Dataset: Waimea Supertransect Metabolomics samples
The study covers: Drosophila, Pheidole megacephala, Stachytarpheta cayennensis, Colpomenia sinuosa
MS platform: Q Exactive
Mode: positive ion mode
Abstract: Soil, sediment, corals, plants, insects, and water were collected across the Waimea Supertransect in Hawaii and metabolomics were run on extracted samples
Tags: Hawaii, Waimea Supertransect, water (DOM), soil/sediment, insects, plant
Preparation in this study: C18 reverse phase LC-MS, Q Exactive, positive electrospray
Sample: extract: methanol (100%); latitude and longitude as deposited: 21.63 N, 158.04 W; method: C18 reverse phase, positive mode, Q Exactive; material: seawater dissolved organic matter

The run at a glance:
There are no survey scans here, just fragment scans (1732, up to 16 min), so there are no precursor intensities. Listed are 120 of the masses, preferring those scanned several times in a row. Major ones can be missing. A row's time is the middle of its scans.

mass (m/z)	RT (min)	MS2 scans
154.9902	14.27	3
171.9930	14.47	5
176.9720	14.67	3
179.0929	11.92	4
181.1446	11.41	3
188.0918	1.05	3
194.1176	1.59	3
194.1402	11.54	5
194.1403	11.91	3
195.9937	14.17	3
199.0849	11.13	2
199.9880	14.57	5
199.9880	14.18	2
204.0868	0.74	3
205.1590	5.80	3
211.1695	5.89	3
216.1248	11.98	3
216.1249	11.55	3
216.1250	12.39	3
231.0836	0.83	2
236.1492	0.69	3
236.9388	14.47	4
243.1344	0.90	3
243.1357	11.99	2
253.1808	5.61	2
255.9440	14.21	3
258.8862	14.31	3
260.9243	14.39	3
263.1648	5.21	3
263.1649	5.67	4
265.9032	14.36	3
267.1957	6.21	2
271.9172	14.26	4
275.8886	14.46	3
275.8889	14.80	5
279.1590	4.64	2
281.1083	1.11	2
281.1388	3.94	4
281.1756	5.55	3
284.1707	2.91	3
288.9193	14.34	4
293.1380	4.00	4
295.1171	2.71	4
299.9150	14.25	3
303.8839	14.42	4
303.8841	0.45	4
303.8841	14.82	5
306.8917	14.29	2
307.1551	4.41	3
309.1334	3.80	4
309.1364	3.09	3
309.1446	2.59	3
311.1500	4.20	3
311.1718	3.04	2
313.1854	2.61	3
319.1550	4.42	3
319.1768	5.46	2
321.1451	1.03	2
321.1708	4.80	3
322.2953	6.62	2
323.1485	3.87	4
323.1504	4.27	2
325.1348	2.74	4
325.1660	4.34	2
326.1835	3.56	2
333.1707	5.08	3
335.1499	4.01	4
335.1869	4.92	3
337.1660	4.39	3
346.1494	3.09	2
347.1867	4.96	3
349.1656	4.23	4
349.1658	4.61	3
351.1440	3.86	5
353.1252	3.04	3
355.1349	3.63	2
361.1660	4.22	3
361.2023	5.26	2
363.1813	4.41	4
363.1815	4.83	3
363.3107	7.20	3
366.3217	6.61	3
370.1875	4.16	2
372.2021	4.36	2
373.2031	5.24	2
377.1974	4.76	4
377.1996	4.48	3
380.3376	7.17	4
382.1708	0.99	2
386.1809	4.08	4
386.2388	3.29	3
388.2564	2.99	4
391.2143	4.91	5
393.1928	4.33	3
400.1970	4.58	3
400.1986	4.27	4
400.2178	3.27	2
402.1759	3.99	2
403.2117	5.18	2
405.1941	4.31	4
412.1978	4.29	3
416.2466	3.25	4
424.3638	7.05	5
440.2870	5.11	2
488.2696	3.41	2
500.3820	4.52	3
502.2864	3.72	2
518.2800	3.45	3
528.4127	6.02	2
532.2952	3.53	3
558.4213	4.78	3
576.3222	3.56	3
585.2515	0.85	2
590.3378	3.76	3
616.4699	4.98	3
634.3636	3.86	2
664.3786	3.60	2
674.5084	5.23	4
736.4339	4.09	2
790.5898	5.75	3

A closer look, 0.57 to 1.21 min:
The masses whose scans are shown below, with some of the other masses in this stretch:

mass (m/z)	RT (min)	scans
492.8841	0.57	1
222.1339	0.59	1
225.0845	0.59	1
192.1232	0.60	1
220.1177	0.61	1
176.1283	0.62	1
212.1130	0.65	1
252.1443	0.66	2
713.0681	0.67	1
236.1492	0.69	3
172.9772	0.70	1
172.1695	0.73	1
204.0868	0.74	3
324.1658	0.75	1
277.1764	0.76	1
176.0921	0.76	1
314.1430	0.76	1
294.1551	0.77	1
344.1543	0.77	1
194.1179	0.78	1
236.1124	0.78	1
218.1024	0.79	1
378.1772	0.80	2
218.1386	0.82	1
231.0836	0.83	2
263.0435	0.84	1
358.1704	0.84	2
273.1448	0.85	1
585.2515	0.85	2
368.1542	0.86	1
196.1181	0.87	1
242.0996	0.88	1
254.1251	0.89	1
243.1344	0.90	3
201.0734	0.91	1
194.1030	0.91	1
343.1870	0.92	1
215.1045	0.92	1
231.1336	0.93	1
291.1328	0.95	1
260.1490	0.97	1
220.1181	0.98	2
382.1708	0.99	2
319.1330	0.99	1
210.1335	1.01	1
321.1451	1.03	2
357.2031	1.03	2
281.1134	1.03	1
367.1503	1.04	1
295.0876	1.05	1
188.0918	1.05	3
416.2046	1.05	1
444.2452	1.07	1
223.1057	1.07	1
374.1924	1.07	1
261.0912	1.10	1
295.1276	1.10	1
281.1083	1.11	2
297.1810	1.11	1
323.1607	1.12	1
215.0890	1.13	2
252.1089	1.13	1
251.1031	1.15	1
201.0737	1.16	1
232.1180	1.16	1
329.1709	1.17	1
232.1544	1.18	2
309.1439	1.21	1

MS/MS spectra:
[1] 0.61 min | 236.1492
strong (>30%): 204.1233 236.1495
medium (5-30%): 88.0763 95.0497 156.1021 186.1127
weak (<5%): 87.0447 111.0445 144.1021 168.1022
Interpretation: The ion is C10H22NO5+. Class: Organooxygen compounds.
Fragment ions: 87.0447 C4H7O2+; 88.0763 C4H10NO+; 95.0497 C6H7O+; 111.0445 C6H7O2+; 144.1021 C7H14NO2+; 156.1021 C8H14NO2+; 168.1022 C9H14NO2+; 186.1127 C9H16NO3+; 204.1233 C9H18NO4+; 236.1495 C10H22NO5+ (precursor)

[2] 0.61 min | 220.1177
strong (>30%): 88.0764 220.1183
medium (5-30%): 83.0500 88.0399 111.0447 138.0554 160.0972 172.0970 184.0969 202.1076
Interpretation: The ion is C9H18NO5+.
Fragment ions: 83.0500 C5H7O+; 88.0399 C3H6NO2+; 88.0764 C4H10NO+; 111.0447 C6H7O2+; 138.0554 C7H8NO2+; 160.0972 C7H14NO3+; 172.0970 C8H14NO3+; 184.0969 C9H14NO3+; 202.1076 C9H16NO4+; 220.1183 C9H18NO5+ (precursor)

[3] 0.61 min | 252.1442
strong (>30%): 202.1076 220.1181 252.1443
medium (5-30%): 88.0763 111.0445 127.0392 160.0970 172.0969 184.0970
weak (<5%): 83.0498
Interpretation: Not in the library, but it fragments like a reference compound (CC(CO)NC(C=O)C(O)C(O)C(O)CO) offset by +14.0157 = +CH2. (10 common, 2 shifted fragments) That gives C10H21NO6 ([M+H]+). The link is tentative.
Fragment ions: 88.0763 C4H10NO+; 111.0445 C6H7O2+; 127.0392 C6H7O3+; 172.0969 C8H14NO3+; 184.0970 C9H14NO3+; 202.1076 C9H16NO4+; 220.1181 C9H18NO5+; 252.1443 C10H22NO6+ (precursor)

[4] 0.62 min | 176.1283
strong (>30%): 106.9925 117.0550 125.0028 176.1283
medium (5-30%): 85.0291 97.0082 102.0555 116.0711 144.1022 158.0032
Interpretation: The ion is C8H18NO3+.
Possible structures for C8H18NO3 [M]+ (probability): 0.30 [(2R)-2-hydroxy-4-methoxy-4-oxobutyl]-trimethylazanium, COC(=O)CC(O)C[N+](C)(C)C; 0.70 none of these
Fragment ions: 85.0291 C4H5O2+; 102.0555 C4H8NO2+; 116.0711 C5H10NO2+; 117.0550 C5H9O3+; 144.1022 C7H14NO2+; 176.1283 C8H18NO3+ (precursor)

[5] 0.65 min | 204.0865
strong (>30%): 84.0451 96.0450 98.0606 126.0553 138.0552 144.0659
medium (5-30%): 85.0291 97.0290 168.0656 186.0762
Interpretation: The ion is C8H14NO5+.
Fragment ions: 84.0451 C4H6NO+; 85.0291 C4H5O2+; 96.0450 C5H6NO+; 97.0290 C5H5O2+; 98.0606 C5H8NO+; 126.0553 C6H8NO2+; 138.0552 C7H8NO2+; 144.0659 C6H10NO3+; 168.0656 C8H10NO3+; 186.0762 C8H12NO4+

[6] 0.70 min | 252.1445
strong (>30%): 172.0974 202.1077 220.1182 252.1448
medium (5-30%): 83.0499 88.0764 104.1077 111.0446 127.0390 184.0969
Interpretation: Likely formula C10H21NO6 ([M+H]+, ion C10H22NO6+). Class: Organooxygen compounds.
Possible structures for C10H21NO6 [M+H]+ (probability): 0.19 COC1OC(CO)C(O)C(OCCCN)C1O; 0.03 2-[(3-hydroxypropylamino)methyl]-6-methoxyoxane-3,4,5-triol, COC1OC(CNCCCO)C(O)C(O)C1O; 0.78 none of these
Fragment ions: 83.0499 C5H7O+; 88.0764 C4H10NO+; 104.1077 C5H14NO+; 111.0446 C6H7O2+; 127.0390 C6H7O3+; 172.0974 C8H14NO3+; 184.0969 C9H14NO3+; 202.1077 C9H16NO4+; 220.1182 C9H18NO5+; 252.1448 C10H22NO6+ (precursor)

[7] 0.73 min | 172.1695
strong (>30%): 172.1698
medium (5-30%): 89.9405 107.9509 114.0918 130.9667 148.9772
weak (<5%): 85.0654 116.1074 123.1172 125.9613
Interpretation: Best ion formula, uncertain: C10H22NO+.

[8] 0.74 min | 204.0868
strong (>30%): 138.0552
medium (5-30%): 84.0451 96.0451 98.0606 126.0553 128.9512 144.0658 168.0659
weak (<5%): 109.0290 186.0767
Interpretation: The ion is C8H14NO5+. Class: Organooxygen compounds. Possibly formed in the source.
Fragment ions: 84.0451 C4H6NO+; 96.0451 C5H6NO+; 98.0606 C5H8NO+; 109.0290 C6H5O2+; 126.0553 C6H8NO2+; 138.0552 C7H8NO2+; 144.0658 C6H10NO3+; 168.0659 C8H10NO3+; 186.0767 C8H12NO4+

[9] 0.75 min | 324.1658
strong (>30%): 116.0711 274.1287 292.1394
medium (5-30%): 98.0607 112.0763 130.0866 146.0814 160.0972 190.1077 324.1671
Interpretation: The ion is C13H26NO8+. Class: Organooxygen compounds.
Fragment ions: 98.0607 C5H8NO+; 112.0763 C6H10NO+; 116.0711 C5H10NO2+; 130.0866 C6H12NO2+; 146.0814 C6H12NO3+; 160.0972 C7H14NO3+; 190.1077 C8H16NO4+; 274.1287 C12H20NO6+; 292.1394 C12H22NO7+; 324.1671 C13H26NO8+ (precursor)

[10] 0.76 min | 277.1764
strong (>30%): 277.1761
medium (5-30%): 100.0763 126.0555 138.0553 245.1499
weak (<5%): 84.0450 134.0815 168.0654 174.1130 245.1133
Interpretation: Best ion formula, uncertain: C12H25N2O5+. This ion alone may not settle the call.
Fragment ions: 84.0450 C4H6NO+; 100.0763 C5H10NO+; 126.0555 C6H8NO2+; 134.0815 C5H12NO3+; 138.0553 C7H8NO2+; 174.1130 C8H16NO3+; 245.1499 C11H21N2O4+; 277.1761 C12H25N2O5+ (precursor)

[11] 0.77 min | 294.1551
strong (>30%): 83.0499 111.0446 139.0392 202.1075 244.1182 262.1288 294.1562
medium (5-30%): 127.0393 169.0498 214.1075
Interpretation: Likely formula C12H23NO7 ([M+H]+, ion C12H24NO7+).
Fragment ions: 83.0499 C5H7O+; 111.0446 C6H7O2+; 127.0393 C6H7O3+; 139.0392 C7H7O3+; 202.1075 C9H16NO4+; 214.1075 C10H16NO4+; 244.1182 C11H18NO5+; 262.1288 C11H20NO6+; 294.1562 C12H24NO7+ (precursor)

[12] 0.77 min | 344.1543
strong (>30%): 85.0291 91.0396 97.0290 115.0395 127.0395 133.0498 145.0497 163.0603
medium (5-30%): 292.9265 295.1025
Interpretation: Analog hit: 3-Hexenylvicianoside | CCC=CCCOC1OC(COC2OCC(O)C(O)C2O)C(O)C(O)C1O | [M+NH4]+ | delta -68.0626 | -C5H8. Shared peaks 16, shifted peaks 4. Likely C12H22O10, observed as [M+NH4]+. The link is tentative.
Fragment ions: 85.0291 C4H5O2+; 91.0396 C3H7O3+; 97.0290 C5H5O2+; 115.0395 C5H7O3+; 127.0395 C6H7O3+; 133.0498 C5H9O4+; 145.0497 C6H9O4+; 163.0603 C6H11O5+; 295.1025 C11H19O9+

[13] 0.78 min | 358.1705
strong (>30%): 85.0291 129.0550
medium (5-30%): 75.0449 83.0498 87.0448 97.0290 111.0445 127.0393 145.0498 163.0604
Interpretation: Likely formula C13H24O10 ([M+NH4]+, ion C13H28NO10+). Class: Organooxygen compounds.
Fragment ions: 75.0449 C3H7O2+; 83.0498 C5H7O+; 85.0291 C4H5O2+; 87.0448 C4H7O2+; 97.0290 C5H5O2+; 111.0445 C6H7O2+; 127.0393 C6H7O3+; 129.0550 C6H9O3+; 145.0498 C6H9O4+; 163.0604 C6H11O5+

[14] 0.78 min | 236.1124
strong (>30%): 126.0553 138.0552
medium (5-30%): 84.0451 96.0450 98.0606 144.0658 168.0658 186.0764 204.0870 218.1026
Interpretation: [M+H]+ of C9H17NO6; probably Methyl 2-acetamido-2-deoxy-glucopyranoside, COC1OC(CO)C(O)C(O)C1NC(C)=O or a near isomer. Class: Organooxygen compounds.
Fragment ions: 84.0451 C4H6NO+; 96.0450 C5H6NO+; 98.0606 C5H8NO+; 126.0553 C6H8NO2+; 138.0552 C7H8NO2+; 144.0658 C6H10NO3+; 168.0658 C8H10NO3+; 186.0764 C8H12NO4+; 204.0870 C8H14NO5+; 218.1026 C9H16NO5+

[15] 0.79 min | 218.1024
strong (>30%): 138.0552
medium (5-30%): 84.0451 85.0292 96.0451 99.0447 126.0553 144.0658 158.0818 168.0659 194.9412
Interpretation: Elutes with scan 14, and together they fit one molecule, C9H17NO6, as [M+H]+ there and [M+H-H2O]+ here. So this ion is probably C9H16NO5+.
Fragment ions: 84.0451 C4H6NO+; 85.0292 C4H5O2+; 96.0451 C5H6NO+; 99.0447 C5H7O2+; 126.0553 C6H8NO2+; 138.0552 C7H8NO2+; 144.0658 C6H10NO3+; 158.0818 C7H12NO3+; 168.0659 C8H10NO3+

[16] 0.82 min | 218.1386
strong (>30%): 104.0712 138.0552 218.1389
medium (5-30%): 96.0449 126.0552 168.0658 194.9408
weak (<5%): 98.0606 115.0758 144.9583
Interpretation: Best ion formula, uncertain: C10H20NO4+.
Fragment ions: 96.0449 C5H6NO+; 98.0606 C5H8NO+; 104.0712 C4H10NO2+; 115.0758 C6H11O2+; 138.0552 C7H8NO2+; 218.1389 C10H20NO4+ (precursor)

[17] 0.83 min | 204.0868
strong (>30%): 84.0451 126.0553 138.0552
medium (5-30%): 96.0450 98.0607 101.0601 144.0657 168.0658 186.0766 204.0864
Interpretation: The ion is C8H14NO5+. Class: Organooxygen compounds. Possibly formed in the source.
Fragment ions: 84.0451 C4H6NO+; 96.0450 C5H6NO+; 98.0607 C5H8NO+; 101.0601 C5H9O2+; 126.0553 C6H8NO2+; 138.0552 C7H8NO2+; 144.0657 C6H10NO3+; 168.0658 C8H10NO3+; 186.0766 C8H12NO4+; 204.0864 C8H14NO5+ (precursor)

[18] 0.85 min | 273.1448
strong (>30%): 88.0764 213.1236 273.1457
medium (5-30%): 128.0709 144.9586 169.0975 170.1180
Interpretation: Likely formula C12H20N2O5 ([M+H]+, ion C12H21N2O5+). This scan alone may not settle the call.
Fragment ions: 88.0764 C4H10NO+; 128.0709 C6H10NO2+; 169.0975 C8H13N2O2+; 170.1180 C9H16NO2+; 213.1236 C10H17N2O3+; 273.1457 C12H21N2O5+ (precursor)

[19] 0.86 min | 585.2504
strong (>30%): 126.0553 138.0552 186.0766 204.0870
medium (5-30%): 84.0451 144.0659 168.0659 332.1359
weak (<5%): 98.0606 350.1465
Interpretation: Low-mass fragments fit 144.0659 C6H10NO3+, 84.0451 C4H6NO+. Formula: undetermined. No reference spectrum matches.

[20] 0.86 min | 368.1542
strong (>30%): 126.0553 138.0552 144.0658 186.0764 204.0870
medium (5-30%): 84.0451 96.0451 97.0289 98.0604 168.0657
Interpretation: Likely formula C14H25NO10 ([M+H]+, ion C14H26NO10+).
Possible structures for C14H25NO10 [M+H]+ (probability): 0.19 CC(=O)NC1C(O)OC(CO)C(O)C1OC1OC(C)C(O)C(O)C1O; 0.07 alpha-Fucp-(1->4)-GlcpNAc, CC(=O)NC1C(O)OC(CO)C(OC2OC(C)C(O)C(O)C2O)C1O; 0.74 none of these
Fragment ions: 84.0451 C4H6NO+; 96.0451 C5H6NO+; 97.0289 C5H5O2+; 98.0604 C5H8NO+; 126.0553 C6H8NO2+; 138.0552 C7H8NO2+; 144.0658 C6H10NO3+; 168.0657 C8H10NO3+; 186.0764 C8H12NO4+; 204.0870 C8H14NO5+

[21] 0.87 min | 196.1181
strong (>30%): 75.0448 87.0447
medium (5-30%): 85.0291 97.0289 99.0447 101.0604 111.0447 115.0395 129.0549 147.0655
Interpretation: Likely formula C7H14O5 ([M+NH4]+, ion C7H18NO5+). Class: Organooxygen compounds.
Possible structures for C7H14O5 [M+NH4]+ (probability): 0.04 2-(dimethoxymethyl)oxolane-3,4-diol, COC(OC)C1OCC(O)C1O; 0.03 5-(hydroxymethyl)-2,4-dimethoxyoxolan-3-ol, COC1OC(CO)C(OC)C1O; 0.03 2-(hydroxymethyl)-4,5-dimethoxyoxolan-3-ol, COC1OC(CO)C(O)C1OC; 0.90 none of these
Fragment ions: 75.0448 C3H7O2+; 85.0291 C4H5O2+; 87.0447 C4H7O2+; 97.0289 C5H5O2+; 99.0447 C5H7O2+; 101.0604 C5H9O2+; 111.0447 C6H7O2+; 115.0395 C5H7O3+; 129.0549 C6H9O3+; 147.0655 C6H11O4+

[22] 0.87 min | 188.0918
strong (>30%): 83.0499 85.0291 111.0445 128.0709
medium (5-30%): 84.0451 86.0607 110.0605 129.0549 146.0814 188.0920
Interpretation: The ion is C8H14NO4+. Possibly formed in the source.
Fragment ions: 83.0499 C5H7O+; 84.0451 C4H6NO+; 85.0291 C4H5O2+; 86.0607 C4H8NO+; 110.0605 C6H8NO+; 111.0445 C6H7O2+; 128.0709 C6H10NO2+; 129.0549 C6H9O3+; 146.0814 C6H12NO3+; 188.0920 C8H14NO4+ (precursor)

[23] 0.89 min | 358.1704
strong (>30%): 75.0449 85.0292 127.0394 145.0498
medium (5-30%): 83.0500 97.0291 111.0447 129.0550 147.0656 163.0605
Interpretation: Likely formula C13H24O10 ([M+NH4]+, ion C13H28NO10+). Class: Organooxygen compounds.
Fragment ions: 75.0449 C3H7O2+; 83.0500 C5H7O+; 85.0292 C4H5O2+; 97.0291 C5H5O2+; 111.0447 C6H7O2+; 127.0394 C6H7O3+; 129.0550 C6H9O3+; 145.0498 C6H9O4+; 147.0656 C6H11O4+; 163.0605 C6H11O5+

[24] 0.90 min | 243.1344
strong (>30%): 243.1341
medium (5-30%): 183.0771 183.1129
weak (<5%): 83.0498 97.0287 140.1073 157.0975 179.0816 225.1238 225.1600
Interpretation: Best ion formula, uncertain: C11H19N2O4+.
Fragment ions: 83.0498 C5H7O+; 97.0287 C5H5O2+; 140.1073 C8H14NO+; 157.0975 C7H13N2O2+; 179.0816 C9H11N2O2+; 183.0771 C8H11N2O3+; 183.1129 C9H15N2O2+; 225.1238 C11H17N2O3+; 243.1341 C11H19N2O4+ (precursor)

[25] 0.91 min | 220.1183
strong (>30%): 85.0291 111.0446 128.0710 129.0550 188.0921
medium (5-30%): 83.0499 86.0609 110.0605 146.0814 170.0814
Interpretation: Likely formula C9H17NO5 ([M+H]+, ion C9H18NO5+). Class: Organooxygen compounds.
Fragment ions: 83.0499 C5H7O+; 85.0291 C4H5O2+; 86.0609 C4H8NO+; 110.0605 C6H8NO+; 111.0446 C6H7O2+; 128.0710 C6H10NO2+; 129.0550 C6H9O3+; 146.0814 C6H12NO3+; 170.0814 C8H12NO3+; 188.0921 C8H14NO4+

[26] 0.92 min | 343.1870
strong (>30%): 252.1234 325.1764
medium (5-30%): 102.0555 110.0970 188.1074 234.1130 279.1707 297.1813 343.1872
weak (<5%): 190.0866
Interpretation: Best ion formula, uncertain: C16H27N2O6+.
Fragment ions: 102.0555 C4H8NO2+; 110.0970 C7H12N+; 188.1074 C12H14NO+; 234.1130 C13H16NO3+; 252.1234 C13H18NO4+; 279.1707 C15H23N2O3+; 297.1813 C15H25N2O4+; 325.1764 C16H25N2O5+; 343.1872 C16H27N2O6+ (precursor)

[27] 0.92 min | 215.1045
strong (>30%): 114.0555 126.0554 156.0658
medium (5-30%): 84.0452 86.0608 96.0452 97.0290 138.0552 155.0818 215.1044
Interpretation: Best ion formula, uncertain: C12H16NaO2+. This ion alone may not settle the call. Some main peaks are unassigned, so the spectrum may be mixed.

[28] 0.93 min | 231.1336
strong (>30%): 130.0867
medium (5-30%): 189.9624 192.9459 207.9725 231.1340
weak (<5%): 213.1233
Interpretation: The ion is C10H19N2O4+. Class: Carboxylic acids and derivatives.
Fragment ions: 130.0867 C6H12NO2+; 213.1233 C10H17N2O3+; 231.1340 C10H19N2O4+ (precursor)

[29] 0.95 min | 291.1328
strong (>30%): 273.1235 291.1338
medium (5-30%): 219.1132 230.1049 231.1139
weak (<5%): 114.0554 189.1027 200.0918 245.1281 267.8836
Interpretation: Neutral losses: H2O to 273.1235. Ranked ion formulas (unconfirmed): C15H19N2O4+ 0.74. If right, neutral C15H18N2O4, [M+H]+. Assuming C15H19N2O4+: peaks explained: 273.1235 C15H17N2O3+, 231.1139 C13H15N2O2+, 219.1132 C12H15N2O2+, 200.0918 C9H14NO4+, 189.1027 C11H13N2O+, 114.0554 C5H8NO2+. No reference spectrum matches.

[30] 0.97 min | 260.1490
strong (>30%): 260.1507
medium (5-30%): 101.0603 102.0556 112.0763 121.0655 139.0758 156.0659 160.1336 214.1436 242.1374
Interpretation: Best ion formula, uncertain: C12H22NO5+.
Fragment ions: 101.0603 C5H9O2+; 102.0556 C4H8NO2+; 112.0763 C6H10NO+; 121.0655 C8H9O+; 139.0758 C8H11O2+; 156.0659 C7H10NO3+; 160.1336 C8H18NO2+; 214.1436 C11H20NO3+; 260.1507 C12H22NO5+ (precursor)

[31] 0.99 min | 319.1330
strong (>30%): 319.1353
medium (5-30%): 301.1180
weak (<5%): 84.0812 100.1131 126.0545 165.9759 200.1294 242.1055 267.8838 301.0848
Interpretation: Low-mass fragments fit 100.1131 C6H14N+, 84.0812 C5H10N+. Formula: undetermined. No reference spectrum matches.

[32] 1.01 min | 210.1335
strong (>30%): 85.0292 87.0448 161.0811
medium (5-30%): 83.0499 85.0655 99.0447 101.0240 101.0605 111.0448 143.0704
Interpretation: Likely formula C8H16O5 ([M+NH4]+, ion C8H20NO5+). Class: Organooxygen compounds.
Fragment ions: 83.0499 C5H7O+; 85.0292 C4H5O2+; 85.0655 C5H9O+; 87.0448 C4H7O2+; 99.0447 C5H7O2+; 101.0240 C4H5O3+; 101.0605 C5H9O2+; 111.0448 C6H7O2+; 143.0704 C7H11O3+; 161.0811 C7H13O4+

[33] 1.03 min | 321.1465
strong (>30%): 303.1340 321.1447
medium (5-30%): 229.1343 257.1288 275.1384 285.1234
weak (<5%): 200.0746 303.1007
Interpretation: Likely formula C16H20N2O5 ([M+H]+, ion C16H21N2O5+).
Possible structures for C16H20N2O5 [M+H]+ (probability): 0.18 Cc1ncc(CO)c(Cc2nc(C)c(O)c(CO)c2CO)c1O; 0.08 O=C(O)CCC(C(=O)O)N1CC2CC(C1)c1cccc(=O)n1C2 (in silico); 0.74 none of these
Fragment ions: 229.1343 C14H17N2O+; 257.1288 C15H17N2O2+; 285.1234 C16H17N2O3+; 303.1340 C16H19N2O4+; 321.1447 C16H21N2O5+ (precursor)

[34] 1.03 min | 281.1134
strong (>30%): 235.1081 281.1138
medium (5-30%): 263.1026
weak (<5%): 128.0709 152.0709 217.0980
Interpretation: Likely formula C13H16N2O5 ([M+H]+, ion C13H17N2O5+).
Fragment ions: 128.0709 C6H10NO2+; 152.0709 C8H10NO2+; 217.0980 C12H13N2O2+; 235.1081 C12H15N2O3+; 263.1026 C13H15N2O4+; 281.1138 C13H17N2O5+ (precursor)

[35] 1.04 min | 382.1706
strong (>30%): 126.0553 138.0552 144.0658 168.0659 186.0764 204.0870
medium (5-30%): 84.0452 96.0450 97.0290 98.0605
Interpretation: Likely formula C15H27NO10 ([M+H]+, ion C15H28NO10+).
Fragment ions: 84.0452 C4H6NO+; 96.0450 C5H6NO+; 97.0290 C5H5O2+; 98.0605 C5H8NO+; 126.0553 C6H8NO2+; 138.0552 C7H8NO2+; 144.0658 C6H10NO3+; 168.0659 C8H10NO3+; 186.0764 C8H12NO4+; 204.0870 C8H14NO5+

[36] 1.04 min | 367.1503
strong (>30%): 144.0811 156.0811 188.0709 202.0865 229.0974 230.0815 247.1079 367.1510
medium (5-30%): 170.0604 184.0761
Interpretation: [M+H]+ of C17H22N2O7; probably 1-beta-D-Glucopyranosyl-L-tryptophan, NC(Cc1cn(C2OC(CO)C(O)C(O)C2O)c2ccccc12)C(=O)O or a near isomer.
Fragment ions: 144.0811 C10H10N+; 156.0811 C11H10N+; 170.0604 C11H8NO+; 184.0761 C12H10NO+; 188.0709 C11H10NO2+; 202.0865 C12H12NO2+; 229.0974 C13H13N2O2+; 230.0815 C13H12NO3+; 247.1079 C13H15N2O3+; 367.1510 C17H23N2O7+ (precursor)

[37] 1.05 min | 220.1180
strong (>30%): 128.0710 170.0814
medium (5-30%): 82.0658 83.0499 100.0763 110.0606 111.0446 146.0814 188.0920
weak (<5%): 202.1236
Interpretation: Likely formula C9H17NO5 ([M+H]+, ion C9H18NO5+). Class: Organooxygen compounds.
Fragment ions: 82.0658 C5H8N+; 83.0499 C5H7O+; 100.0763 C5H10NO+; 110.0606 C6H8NO+; 111.0446 C6H7O2+; 128.0710 C6H10NO2+; 146.0814 C6H12NO3+; 170.0814 C8H12NO3+; 188.0920 C8H14NO4+

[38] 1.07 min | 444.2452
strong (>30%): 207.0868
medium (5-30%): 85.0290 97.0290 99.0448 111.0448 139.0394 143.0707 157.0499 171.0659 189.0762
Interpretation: Ranked ion formulas (unconfirmed): C18H38NO11+ 0.52. If right, neutral C18H34O11, [M+NH4]+. Assuming C18H38NO11+: fragment formulas: 207.0868 C8H15O6+, 189.0762 C8H13O5+, 171.0659 C8H11O4+, 157.0499 C7H9O4+, 143.0707 C7H11O3+, 139.0394 C7H7O3+, 111.0448 C6H7O2+, 99.0448 C5H7O2+, 97.0290 C5H5O2+, 85.0290 C4H5O2+. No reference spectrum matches.

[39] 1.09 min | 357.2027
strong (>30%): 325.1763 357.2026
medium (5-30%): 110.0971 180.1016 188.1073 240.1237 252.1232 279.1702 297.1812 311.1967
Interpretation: Best ion formula, uncertain: C17H29N2O6+.
Fragment ions: 110.0971 C7H12N+; 188.1073 C12H14NO+; 240.1237 C12H18NO4+; 252.1232 C13H18NO4+; 279.1702 C15H23N2O3+; 297.1812 C15H25N2O4+; 311.1967 C16H27N2O4+; 325.1763 C16H25N2O5+; 357.2026 C17H29N2O6+ (precursor)

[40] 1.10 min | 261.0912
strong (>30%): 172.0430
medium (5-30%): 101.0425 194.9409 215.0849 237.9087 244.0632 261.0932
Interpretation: Likely formula C10H16N2O4S ([M+H]+, ion C10H17N2O4S+). Class: Carboxylic acids and derivatives.
Fragment ions: 101.0425 C5H9S+; 172.0430 C7H10NO2S+; 215.0849 C9H15N2O2S+; 261.0932 C10H17N2O4S+ (precursor)

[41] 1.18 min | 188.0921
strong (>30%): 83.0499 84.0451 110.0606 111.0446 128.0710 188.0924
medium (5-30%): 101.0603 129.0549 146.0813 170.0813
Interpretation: The ion is C8H14NO4+.
Fragment ions: 83.0499 C5H7O+; 84.0451 C4H6NO+; 101.0603 C5H9O2+; 110.0606 C6H8NO+; 111.0446 C6H7O2+; 128.0710 C6H10NO2+; 129.0549 C6H9O3+; 146.0813 C6H12NO3+; 170.0813 C8H12NO3+; 188.0924 C8H14NO4+ (precursor)

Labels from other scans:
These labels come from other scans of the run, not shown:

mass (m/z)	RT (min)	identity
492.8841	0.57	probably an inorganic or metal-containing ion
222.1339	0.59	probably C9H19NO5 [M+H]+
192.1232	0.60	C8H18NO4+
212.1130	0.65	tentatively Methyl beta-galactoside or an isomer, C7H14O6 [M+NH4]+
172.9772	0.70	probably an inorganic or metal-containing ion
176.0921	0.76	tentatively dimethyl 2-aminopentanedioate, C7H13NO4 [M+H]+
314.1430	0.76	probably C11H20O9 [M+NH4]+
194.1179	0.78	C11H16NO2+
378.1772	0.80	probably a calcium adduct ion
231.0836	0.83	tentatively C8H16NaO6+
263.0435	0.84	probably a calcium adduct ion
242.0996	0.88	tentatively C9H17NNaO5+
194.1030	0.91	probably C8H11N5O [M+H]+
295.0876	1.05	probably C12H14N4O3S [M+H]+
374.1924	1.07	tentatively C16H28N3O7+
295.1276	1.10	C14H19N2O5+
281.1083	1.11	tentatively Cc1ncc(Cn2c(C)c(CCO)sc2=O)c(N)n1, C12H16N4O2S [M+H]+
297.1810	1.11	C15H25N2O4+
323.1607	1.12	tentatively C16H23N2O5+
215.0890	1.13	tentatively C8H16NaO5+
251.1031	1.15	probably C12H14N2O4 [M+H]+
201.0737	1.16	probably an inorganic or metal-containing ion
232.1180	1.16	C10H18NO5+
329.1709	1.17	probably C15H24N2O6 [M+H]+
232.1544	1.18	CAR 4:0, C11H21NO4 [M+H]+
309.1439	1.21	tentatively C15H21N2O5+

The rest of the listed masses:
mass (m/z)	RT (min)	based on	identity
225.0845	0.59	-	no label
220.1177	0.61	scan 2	C9H18NO5+
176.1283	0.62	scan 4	C8H18NO3+
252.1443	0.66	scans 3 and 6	probably C10H21NO6 [M+H]+
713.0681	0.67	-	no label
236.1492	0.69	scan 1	C10H22NO5+
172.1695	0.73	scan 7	tentatively C10H22NO+
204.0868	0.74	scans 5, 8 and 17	C8H14NO5+
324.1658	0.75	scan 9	C13H26NO8+
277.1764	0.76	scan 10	tentatively C12H25N2O5+
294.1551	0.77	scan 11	probably C12H23NO7 [M+H]+
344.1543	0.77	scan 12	probably C12H22O10 [M+NH4]+
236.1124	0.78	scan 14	likely Methyl 2-acetamido-2-deoxy-glucopyranoside or an isomer, C9H17NO6 [M+H]+
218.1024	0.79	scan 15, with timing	probably [M+H-H2O]+ of the molecule that gives 236.1124 (likely Methyl 2-acetamido-2-deoxy-glucopyranoside or an isomer)
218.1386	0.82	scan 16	tentatively C10H20NO4+
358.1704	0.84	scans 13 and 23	probably C13H24O10 [M+NH4]+
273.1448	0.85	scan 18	probably C12H20N2O5 [M+H]+
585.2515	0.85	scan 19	no label
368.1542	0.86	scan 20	probably C14H25NO10 [M+H]+
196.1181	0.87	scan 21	probably C7H14O5 [M+NH4]+
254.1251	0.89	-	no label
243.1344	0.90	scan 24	tentatively C11H19N2O4+
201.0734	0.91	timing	probably [M+Na]+ of the molecule that gives 196.1181 (C7H14O5)
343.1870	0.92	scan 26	tentatively C16H27N2O6+
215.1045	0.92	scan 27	tentatively C12H16NaO2+ (the spectrum may be mixed)
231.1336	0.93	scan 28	C10H19N2O4+
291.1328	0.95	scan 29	no label
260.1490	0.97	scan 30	tentatively C12H22NO5+
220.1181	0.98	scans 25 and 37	probably C9H17NO5 [M+H]+
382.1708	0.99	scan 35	probably C15H27NO10 [M+H]+
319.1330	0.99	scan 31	no label
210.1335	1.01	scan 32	probably C8H16O5 [M+NH4]+
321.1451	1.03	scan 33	probably C16H20N2O5 [M+H]+
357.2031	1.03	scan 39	tentatively C17H29N2O6+
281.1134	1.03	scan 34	probably C13H16N2O5 [M+H]+
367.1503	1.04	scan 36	likely 1-beta-D-Glucopyranosyl-L-tryptophan or an isomer, C17H22N2O7 [M+H]+
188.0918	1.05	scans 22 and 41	C8H14NO4+
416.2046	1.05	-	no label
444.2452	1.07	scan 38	no label
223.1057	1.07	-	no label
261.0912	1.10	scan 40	probably C10H16N2O4S [M+H]+
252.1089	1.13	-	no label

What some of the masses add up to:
- At 0.78 min, 2 masses probably come from one molecule, likely Methyl 2-acetamido-2-deoxy-glucopyranoside or an isomer (C9H17NO6): 236.1124 [M+H]+ and 218.1024 [M+H-H2O]+.
- At 0.87 min, 2 masses probably come from one molecule, C7H14O5: 196.1181 [M+NH4]+ and 201.0734 [M+Na]+.